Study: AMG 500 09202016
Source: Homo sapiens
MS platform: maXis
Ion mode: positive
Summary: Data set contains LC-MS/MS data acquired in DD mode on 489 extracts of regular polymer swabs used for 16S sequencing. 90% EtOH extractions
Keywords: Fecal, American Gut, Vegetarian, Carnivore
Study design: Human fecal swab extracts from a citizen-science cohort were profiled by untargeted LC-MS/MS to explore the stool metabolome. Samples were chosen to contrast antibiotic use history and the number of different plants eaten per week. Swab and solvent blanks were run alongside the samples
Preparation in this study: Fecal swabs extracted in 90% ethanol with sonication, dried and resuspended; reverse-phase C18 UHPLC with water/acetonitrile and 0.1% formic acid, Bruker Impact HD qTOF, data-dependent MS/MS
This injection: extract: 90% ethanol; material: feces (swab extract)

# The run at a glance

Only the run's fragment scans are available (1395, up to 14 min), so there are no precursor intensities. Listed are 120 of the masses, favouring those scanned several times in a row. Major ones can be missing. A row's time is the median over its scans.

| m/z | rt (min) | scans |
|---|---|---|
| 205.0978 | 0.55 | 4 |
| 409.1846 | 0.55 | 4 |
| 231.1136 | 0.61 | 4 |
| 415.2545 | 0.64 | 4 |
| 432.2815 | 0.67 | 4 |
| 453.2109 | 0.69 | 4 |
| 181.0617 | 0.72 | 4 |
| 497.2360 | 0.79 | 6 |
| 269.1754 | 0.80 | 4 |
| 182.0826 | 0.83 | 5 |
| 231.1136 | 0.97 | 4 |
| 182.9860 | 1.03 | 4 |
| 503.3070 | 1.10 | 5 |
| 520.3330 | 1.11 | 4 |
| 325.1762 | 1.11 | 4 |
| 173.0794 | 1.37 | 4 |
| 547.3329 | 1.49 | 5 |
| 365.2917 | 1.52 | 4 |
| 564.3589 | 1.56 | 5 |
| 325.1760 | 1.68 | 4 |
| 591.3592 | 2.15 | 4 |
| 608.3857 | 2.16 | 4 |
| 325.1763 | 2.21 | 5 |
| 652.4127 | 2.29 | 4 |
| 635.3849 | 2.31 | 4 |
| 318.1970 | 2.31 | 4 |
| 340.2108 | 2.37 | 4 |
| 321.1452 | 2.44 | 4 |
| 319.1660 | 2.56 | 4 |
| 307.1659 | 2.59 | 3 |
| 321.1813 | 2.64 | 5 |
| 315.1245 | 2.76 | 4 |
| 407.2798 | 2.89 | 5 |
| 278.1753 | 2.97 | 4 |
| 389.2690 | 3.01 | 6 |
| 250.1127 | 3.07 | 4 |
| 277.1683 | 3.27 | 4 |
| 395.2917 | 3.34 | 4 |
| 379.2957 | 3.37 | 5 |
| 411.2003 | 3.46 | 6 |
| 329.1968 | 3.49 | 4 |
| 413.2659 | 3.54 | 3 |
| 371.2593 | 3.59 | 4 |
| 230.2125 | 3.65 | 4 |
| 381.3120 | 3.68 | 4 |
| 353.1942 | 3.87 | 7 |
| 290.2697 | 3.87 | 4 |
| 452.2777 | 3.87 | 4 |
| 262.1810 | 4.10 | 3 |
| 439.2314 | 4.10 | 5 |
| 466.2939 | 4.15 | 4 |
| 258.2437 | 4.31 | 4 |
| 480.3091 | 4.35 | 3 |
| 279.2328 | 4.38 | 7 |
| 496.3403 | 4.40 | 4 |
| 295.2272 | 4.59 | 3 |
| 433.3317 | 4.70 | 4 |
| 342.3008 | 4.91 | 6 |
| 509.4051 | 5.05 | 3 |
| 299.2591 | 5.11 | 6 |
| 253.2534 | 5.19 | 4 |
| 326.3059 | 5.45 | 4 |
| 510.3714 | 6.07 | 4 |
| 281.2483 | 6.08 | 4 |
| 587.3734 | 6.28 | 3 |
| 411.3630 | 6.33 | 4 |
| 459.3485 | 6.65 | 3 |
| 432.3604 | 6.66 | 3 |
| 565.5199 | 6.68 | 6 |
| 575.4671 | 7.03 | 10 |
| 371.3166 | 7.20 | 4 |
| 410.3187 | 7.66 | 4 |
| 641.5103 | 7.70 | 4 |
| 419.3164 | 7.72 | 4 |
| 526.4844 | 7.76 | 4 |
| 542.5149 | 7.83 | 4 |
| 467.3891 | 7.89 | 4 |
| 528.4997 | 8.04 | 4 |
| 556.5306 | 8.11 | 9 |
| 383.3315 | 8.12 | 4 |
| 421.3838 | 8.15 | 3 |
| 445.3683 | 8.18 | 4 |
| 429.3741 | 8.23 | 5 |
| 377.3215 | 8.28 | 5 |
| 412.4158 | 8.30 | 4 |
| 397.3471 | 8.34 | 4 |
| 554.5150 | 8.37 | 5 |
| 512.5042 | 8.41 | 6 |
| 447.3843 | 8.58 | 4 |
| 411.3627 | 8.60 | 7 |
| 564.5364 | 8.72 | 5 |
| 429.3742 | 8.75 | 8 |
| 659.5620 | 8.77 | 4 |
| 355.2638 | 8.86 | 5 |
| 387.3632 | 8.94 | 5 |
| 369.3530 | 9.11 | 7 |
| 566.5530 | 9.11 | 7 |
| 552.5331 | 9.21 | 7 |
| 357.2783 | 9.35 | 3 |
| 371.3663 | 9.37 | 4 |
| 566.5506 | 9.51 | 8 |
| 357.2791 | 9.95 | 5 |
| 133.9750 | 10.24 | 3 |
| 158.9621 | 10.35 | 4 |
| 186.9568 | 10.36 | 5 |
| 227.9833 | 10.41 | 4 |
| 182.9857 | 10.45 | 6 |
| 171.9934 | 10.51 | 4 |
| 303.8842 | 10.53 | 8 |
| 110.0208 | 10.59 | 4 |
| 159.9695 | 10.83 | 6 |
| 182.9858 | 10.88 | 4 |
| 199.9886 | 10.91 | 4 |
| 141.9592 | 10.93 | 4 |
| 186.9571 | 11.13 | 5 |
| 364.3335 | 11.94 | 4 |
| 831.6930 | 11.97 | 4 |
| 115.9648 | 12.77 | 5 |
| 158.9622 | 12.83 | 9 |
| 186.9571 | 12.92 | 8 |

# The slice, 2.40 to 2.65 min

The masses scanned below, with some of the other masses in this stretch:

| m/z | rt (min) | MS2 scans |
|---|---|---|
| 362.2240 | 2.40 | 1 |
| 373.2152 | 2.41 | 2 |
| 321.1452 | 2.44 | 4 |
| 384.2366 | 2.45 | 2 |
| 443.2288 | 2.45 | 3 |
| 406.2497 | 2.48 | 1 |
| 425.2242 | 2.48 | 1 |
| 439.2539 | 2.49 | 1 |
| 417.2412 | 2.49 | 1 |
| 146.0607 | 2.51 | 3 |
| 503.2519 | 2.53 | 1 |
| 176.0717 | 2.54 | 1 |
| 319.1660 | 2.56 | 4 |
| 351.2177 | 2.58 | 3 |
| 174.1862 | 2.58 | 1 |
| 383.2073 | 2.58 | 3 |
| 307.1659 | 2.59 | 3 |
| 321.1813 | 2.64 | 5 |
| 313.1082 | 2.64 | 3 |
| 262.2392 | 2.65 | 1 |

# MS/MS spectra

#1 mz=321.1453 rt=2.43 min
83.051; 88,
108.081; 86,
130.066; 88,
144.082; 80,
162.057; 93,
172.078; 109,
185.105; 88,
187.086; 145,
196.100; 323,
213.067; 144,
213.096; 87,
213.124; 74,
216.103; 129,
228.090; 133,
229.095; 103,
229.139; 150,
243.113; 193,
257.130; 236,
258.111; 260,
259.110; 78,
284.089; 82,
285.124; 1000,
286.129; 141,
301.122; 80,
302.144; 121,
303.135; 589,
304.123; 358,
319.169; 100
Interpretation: Composition C16H21N2O5+; not identified further.
Candidates for C16H20N2O5 [M+H]+, with the chance of each: 5-(3-carboxypropanoylamino)-2-piperidin-1-ylbenzoic acid, O=C(O)CCC(=O)Nc1ccc(N2CCCCC2)c(C(=O)O)c1 0.21; not listed 0.79

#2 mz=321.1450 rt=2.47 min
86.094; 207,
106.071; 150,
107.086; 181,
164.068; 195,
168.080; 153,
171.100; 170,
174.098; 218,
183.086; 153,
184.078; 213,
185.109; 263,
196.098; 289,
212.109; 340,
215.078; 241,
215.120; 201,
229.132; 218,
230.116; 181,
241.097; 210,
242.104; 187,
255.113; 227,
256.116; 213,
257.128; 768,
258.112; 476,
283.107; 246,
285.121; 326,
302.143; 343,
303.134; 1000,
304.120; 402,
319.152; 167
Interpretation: Composition C16H21N2O5+; not identified further.

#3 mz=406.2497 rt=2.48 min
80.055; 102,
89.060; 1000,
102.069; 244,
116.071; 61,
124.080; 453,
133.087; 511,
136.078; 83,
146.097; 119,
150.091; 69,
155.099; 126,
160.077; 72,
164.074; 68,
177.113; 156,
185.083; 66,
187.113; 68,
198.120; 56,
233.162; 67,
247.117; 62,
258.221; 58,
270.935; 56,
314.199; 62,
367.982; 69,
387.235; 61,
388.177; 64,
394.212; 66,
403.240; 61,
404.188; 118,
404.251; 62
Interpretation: Small ions: 146.097 C10H12N+, 133.087 C6H13O3+, 116.071 C5H10NO2+, 89.060 C4H9O2+.

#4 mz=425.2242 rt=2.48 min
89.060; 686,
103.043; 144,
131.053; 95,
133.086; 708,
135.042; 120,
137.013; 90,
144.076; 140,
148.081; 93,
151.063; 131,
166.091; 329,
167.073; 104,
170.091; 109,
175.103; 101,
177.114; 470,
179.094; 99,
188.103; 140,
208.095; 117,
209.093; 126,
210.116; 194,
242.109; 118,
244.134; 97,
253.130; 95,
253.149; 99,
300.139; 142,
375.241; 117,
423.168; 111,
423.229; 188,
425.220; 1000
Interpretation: Small ions: 89.060 C4H9O2+.

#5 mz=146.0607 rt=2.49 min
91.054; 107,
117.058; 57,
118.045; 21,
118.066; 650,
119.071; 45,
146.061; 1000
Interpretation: Composition C9H8NO+; not identified further.

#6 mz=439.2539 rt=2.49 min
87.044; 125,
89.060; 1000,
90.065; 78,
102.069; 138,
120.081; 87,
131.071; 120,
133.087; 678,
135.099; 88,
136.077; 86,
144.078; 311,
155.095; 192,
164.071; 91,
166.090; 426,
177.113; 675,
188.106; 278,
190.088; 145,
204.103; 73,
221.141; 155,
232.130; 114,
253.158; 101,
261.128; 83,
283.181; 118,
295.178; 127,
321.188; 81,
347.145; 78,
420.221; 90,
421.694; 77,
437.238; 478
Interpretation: Small ions: 133.087 C6H13O3+, 131.071 C6H11O3+, 120.081 C8H10N+, 89.060 C4H9O2+.

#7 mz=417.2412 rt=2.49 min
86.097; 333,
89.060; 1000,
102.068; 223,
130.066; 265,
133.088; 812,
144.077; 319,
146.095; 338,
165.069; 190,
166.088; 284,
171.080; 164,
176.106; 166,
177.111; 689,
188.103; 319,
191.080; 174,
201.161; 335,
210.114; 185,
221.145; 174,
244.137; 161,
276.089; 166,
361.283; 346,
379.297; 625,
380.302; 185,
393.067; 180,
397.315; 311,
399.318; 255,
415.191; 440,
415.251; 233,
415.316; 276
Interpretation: Small ions: 144.077 C5H10N3O2+, 130.066 C9H8N+, 89.060 C4H9O2+, 86.097 C5H12N+.

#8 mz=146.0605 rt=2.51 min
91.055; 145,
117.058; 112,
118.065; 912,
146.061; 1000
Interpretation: Composition C9H8NO+; not identified further.

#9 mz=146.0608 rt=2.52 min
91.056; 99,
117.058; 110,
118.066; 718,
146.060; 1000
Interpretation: Composition C9H8NO+; not identified further.

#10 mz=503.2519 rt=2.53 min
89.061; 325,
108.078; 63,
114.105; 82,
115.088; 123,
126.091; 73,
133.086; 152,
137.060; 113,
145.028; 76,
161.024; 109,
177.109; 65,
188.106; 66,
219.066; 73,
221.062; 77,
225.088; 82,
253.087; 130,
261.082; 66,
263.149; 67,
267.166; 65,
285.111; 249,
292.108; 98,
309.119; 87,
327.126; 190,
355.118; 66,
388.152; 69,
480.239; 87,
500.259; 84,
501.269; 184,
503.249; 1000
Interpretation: Ion formula probably C24H39O11+. This spectrum alone may not be enough to confirm it.

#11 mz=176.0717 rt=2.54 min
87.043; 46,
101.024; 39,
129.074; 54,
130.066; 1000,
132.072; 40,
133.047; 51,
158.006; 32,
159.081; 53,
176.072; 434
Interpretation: Ion formula probably C10H10NO2+. This scan alone may not settle the call.
Candidates for C10H9NO2 [M+H]+, with the chance of each: Indole-3-acetic acid, O=C(O)Cc1c[nH]c2ccccc12 0.45; not listed 0.55

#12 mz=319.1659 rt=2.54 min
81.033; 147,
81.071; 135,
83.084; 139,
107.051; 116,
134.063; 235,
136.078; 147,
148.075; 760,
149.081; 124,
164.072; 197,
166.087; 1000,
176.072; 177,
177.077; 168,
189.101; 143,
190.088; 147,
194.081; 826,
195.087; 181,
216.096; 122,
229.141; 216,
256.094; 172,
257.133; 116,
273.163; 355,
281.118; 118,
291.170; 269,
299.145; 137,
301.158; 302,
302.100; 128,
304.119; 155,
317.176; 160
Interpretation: Ion C17H23N2O4+, likely [M+H]+ of C17H22N2O4; structure open.

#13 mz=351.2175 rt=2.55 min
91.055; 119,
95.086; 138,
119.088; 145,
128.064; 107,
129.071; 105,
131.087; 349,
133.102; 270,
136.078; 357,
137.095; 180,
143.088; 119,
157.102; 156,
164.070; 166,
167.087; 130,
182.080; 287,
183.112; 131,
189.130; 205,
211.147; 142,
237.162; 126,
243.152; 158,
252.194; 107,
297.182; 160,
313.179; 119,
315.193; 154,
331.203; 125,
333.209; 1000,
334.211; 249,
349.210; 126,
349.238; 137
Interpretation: Composition C20H31O5+; not identified further.

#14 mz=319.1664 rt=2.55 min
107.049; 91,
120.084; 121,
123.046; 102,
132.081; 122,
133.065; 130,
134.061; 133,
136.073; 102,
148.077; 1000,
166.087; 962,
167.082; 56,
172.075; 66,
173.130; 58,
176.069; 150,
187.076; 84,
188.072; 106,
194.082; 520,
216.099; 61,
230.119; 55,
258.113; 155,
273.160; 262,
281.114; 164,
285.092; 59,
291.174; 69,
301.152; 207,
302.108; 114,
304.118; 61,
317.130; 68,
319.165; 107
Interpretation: Ion formula probably C17H23N2O4+.
Candidates for C17H22N2O4 [M+H]+, with the chance of each: CCc1c(Cc2[nH]c(C(=O)O)c(C)c2CC)[nH]c(C(=O)O)c1C 0.19; not listed 0.81

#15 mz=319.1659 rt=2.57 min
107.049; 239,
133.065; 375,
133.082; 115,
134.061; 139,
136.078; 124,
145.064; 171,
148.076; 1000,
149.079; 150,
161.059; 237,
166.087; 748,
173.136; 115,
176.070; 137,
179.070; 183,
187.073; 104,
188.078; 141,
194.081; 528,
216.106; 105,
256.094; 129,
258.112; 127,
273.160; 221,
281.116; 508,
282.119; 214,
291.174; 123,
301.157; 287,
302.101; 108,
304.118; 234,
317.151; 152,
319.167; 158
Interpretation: Ion formula probably C17H23N2O4+.

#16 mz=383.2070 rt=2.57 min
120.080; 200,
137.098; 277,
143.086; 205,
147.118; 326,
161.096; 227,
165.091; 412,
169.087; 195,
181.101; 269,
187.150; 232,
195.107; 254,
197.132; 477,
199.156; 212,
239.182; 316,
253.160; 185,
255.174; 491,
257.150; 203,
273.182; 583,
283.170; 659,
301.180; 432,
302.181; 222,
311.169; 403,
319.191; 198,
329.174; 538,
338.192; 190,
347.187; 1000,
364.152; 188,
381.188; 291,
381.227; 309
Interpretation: Losses from the precursor: 2 H2O to 347.187, CH2O2 + H2O to 319.191. Small ions: 143.086 C11H11+.

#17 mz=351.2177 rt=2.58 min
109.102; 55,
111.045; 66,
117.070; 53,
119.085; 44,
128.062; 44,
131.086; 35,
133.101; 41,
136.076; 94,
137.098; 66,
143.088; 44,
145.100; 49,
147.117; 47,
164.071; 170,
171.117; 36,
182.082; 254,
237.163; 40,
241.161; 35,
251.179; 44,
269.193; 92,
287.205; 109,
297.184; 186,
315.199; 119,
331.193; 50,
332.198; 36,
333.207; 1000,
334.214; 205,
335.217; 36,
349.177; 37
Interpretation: Ion C20H31O5+, likely [M+H]+ of C20H30O5; structure open.

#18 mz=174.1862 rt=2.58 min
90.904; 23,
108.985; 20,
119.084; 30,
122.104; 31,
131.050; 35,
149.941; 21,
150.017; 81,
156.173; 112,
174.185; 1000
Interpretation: Ion formula probably C10H24NO+. This scan alone may not settle the call.

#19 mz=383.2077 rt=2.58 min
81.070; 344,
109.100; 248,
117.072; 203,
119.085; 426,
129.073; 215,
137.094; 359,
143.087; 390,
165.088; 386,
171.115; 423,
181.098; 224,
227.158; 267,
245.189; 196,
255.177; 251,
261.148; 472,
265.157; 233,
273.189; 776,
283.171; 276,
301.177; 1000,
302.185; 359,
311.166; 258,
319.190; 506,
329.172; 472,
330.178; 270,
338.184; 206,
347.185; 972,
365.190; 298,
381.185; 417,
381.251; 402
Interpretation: Ion formula probably C20H31O7+. Some main peaks are unassigned, so the spectrum may be mixed.

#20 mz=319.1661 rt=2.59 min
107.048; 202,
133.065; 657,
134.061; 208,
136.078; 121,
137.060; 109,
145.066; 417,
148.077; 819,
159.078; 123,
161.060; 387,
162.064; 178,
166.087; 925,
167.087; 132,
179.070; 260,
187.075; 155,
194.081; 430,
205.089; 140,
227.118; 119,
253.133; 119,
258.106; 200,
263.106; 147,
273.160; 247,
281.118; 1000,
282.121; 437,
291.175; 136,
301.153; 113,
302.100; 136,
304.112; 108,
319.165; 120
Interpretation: Ion formula probably C17H23N2O4+.

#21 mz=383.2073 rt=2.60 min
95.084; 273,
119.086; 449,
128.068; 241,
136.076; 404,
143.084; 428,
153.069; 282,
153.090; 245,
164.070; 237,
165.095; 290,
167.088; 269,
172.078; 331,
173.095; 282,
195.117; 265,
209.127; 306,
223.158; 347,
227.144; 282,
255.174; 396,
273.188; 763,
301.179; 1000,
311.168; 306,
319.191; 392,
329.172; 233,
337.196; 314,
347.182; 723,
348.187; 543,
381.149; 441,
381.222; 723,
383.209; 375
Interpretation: Ion formula probably C20H31O7+. Some main peaks are unassigned, so the spectrum may be mixed.

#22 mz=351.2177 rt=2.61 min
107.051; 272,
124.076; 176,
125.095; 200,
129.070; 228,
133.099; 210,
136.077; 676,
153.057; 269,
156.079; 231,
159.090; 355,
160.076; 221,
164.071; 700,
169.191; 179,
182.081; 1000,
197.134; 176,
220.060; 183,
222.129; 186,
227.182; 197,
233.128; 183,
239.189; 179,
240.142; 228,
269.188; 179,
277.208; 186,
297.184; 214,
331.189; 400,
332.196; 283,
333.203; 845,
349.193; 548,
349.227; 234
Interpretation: Composition C20H31O5+; not identified further. This scan alone may not settle the call. Some main peaks are unassigned, so the spectrum may be mixed.

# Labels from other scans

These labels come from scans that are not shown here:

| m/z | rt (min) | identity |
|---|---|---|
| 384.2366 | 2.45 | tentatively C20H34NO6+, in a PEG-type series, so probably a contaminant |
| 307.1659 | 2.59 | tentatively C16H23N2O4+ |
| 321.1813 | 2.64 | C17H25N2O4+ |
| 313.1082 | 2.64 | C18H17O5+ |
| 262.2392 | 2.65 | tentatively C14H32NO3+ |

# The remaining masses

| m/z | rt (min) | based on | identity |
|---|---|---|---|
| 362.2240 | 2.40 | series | likely a PEG-type polymer or detergent, in a series 44.026 Da apart in neutral mass |
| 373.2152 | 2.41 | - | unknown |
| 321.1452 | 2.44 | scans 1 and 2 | C16H21N2O5+ |
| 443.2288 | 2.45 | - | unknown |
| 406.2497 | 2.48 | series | likely a PEG-type polymer or detergent, in a series 44.026 Da apart in neutral mass |
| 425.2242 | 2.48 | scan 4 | unknown |
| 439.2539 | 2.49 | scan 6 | unknown |
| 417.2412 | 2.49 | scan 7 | unknown |
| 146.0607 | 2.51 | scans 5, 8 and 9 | C9H8NO+ |
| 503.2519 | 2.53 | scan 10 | tentatively C24H39O11+ |
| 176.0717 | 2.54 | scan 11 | tentatively C10H10NO2+ |
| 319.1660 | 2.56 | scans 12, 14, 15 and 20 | probably C17H22N2O4 [M+H]+ |
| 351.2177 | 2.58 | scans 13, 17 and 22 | probably C20H30O5 [M+H]+ |
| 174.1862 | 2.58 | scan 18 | tentatively C10H24NO+ |
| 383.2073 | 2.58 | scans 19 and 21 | tentatively C20H31O7+ (the spectrum may be mixed) |